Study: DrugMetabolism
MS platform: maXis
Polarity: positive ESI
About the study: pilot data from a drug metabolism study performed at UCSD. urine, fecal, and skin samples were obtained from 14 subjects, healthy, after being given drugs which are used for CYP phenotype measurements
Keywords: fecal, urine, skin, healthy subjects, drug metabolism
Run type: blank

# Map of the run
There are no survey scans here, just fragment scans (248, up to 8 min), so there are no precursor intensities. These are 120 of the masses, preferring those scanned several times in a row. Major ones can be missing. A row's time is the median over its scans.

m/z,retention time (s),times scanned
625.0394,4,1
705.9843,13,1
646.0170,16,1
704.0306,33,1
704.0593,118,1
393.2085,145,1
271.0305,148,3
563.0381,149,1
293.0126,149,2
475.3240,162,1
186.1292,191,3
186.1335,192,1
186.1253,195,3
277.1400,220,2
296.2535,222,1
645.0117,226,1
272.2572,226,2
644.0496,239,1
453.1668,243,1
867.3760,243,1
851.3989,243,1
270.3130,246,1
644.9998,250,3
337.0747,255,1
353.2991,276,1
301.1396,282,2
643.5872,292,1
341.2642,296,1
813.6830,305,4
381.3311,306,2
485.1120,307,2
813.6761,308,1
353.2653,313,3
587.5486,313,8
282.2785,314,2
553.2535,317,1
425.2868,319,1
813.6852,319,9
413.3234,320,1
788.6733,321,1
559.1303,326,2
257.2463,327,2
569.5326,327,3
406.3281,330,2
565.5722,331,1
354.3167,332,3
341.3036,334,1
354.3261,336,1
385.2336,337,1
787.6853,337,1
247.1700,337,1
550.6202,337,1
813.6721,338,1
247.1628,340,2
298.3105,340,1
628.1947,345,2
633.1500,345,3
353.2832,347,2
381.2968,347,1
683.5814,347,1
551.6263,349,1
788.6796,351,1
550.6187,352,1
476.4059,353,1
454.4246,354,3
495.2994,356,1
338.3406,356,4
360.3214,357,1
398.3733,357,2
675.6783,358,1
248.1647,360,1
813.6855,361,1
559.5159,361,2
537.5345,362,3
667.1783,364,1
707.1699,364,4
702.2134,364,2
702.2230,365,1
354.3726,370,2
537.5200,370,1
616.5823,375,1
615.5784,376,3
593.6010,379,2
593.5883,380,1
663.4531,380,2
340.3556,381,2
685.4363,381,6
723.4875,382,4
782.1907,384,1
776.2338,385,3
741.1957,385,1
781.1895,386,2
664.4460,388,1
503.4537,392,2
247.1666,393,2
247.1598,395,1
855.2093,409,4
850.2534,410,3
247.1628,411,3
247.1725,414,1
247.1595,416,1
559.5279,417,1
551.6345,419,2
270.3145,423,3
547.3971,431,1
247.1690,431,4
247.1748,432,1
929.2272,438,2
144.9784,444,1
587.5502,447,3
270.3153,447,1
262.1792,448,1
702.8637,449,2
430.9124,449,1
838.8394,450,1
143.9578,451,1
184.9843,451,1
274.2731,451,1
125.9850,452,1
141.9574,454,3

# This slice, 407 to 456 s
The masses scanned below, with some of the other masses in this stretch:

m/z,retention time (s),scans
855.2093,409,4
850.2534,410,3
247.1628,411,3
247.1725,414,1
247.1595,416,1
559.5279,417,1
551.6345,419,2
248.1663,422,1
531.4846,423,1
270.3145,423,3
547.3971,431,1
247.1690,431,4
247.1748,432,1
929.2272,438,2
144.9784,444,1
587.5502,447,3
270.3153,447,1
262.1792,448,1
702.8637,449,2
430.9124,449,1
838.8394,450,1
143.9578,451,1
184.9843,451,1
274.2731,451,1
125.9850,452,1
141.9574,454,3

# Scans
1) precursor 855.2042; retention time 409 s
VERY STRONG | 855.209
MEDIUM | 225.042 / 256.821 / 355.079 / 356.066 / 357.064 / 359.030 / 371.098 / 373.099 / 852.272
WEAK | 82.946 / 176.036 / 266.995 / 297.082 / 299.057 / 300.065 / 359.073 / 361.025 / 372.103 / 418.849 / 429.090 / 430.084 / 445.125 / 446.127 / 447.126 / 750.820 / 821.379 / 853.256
Likely siloxane background ion. A better scan would help confirm this.

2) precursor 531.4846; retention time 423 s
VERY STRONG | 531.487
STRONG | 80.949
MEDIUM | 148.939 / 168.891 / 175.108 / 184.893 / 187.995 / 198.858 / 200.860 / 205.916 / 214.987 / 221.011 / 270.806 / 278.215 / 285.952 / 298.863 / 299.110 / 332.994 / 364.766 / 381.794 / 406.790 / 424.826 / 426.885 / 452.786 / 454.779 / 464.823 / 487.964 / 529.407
Composition C32H64N2NaO2+; not identified further. This ion alone may not settle the call.

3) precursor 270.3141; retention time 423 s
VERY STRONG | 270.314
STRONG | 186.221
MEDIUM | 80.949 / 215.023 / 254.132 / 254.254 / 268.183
Tentative composition C18H40N+.

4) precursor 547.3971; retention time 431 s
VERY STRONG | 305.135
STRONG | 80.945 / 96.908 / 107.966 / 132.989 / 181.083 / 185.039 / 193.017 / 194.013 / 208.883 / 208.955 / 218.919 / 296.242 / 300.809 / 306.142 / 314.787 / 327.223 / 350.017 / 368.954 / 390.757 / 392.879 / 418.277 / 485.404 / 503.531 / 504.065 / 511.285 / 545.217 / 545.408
Tentative composition C33H55O6+. Some main peaks are unassigned, so the spectrum may be mixed.

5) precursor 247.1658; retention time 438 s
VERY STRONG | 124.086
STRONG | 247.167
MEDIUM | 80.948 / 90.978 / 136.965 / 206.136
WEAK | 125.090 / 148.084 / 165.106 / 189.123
Tentative composition C12H19N6+. A better scan would help confirm this.
Peak formulas, by exact mass:
- 124.086 = C6H10N3+
- 247.167 = precursor

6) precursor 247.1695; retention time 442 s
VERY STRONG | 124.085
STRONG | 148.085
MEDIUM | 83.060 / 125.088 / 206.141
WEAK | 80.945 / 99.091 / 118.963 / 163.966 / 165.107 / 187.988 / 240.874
Tentative composition C16H23O2+. A better scan would help confirm this. Some main peaks are unassigned, so the spectrum may be mixed.

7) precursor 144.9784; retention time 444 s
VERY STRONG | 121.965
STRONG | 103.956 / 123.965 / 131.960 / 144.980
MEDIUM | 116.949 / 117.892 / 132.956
Likely inorganic or metal-containing ion.

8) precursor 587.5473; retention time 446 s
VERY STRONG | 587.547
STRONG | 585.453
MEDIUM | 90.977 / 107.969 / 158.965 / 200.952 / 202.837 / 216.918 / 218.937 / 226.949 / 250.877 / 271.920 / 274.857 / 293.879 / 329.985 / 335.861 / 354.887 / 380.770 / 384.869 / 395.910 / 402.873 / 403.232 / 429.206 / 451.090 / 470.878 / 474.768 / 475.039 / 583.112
Composition C36H72N2NaO2+; not identified further. This ion alone may not settle the call.

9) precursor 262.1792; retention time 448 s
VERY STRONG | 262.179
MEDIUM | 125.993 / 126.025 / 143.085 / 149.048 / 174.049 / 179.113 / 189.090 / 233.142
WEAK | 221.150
Tentative composition C16H24NO2+. A better scan would help confirm this.

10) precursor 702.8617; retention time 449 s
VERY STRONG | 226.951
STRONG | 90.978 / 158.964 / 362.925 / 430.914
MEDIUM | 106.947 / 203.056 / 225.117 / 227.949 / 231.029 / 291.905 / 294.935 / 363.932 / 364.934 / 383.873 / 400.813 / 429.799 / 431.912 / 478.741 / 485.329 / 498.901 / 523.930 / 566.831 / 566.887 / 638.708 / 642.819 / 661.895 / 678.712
Likely salt cluster ion.

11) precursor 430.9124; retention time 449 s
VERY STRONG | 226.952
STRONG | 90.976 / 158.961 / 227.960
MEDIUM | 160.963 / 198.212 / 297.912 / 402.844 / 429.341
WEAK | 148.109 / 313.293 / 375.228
Likely salt cluster ion.

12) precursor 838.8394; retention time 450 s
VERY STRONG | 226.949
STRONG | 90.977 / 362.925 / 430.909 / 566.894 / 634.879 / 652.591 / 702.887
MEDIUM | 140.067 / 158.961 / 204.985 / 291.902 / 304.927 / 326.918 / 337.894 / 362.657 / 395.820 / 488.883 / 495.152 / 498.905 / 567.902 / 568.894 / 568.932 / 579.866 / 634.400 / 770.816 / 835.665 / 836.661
Likely salt cluster ion. A better scan would help confirm this.

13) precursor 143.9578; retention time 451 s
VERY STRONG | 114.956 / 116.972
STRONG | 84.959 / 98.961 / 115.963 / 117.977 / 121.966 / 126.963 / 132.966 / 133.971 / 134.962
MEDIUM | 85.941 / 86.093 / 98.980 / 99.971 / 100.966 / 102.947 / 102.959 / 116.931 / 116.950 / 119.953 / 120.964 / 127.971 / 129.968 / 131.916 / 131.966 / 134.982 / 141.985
Likely inorganic or metal-containing ion.

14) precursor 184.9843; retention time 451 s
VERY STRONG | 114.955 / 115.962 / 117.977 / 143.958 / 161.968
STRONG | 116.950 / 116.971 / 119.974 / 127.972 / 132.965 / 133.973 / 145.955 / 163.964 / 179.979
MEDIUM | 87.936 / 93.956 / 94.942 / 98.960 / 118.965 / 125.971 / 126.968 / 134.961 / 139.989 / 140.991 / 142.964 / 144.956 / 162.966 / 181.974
Likely inorganic or metal-containing ion.

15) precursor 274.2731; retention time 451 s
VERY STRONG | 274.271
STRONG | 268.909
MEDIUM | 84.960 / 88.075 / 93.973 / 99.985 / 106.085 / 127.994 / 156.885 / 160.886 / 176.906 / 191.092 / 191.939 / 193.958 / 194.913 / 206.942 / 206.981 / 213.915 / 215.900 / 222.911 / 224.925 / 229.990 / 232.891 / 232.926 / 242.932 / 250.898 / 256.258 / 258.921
Tentative composition C16H36NO2+.

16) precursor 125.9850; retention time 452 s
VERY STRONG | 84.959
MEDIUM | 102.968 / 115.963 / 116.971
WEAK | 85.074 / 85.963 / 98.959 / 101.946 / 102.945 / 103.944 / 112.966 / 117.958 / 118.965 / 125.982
Likely inorganic or metal-containing ion.

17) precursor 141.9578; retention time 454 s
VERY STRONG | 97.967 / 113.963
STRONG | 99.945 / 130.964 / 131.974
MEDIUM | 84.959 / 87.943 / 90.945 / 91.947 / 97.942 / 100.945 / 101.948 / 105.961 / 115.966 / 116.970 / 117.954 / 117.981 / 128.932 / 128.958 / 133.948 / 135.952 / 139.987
Likely inorganic or metal-containing ion.

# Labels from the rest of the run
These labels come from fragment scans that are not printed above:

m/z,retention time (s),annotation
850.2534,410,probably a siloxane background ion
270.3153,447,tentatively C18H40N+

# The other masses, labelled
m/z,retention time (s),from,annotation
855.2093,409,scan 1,probably a siloxane background ion
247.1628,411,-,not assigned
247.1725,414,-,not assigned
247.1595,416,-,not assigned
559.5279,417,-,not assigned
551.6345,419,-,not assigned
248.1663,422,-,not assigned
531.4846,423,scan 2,probably C32H64N2NaO2+
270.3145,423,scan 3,tentatively C18H40N+
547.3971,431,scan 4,tentatively C33H55O6+ (the spectrum may be mixed)
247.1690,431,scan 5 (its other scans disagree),tentatively C12H19N6+
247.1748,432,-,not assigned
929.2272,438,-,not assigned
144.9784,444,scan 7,probably an inorganic or metal-containing ion
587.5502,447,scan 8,probably C36H72N2NaO2+
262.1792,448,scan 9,tentatively C16H24NO2+
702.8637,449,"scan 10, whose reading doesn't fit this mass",not assigned
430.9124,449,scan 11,probably a salt cluster ion
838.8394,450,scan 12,probably a salt cluster ion
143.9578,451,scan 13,probably an inorganic or metal-containing ion
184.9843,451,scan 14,probably an inorganic or metal-containing ion
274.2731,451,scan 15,tentatively C16H36NO2+
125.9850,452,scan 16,probably an inorganic or metal-containing ion
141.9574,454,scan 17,probably an inorganic or metal-containing ion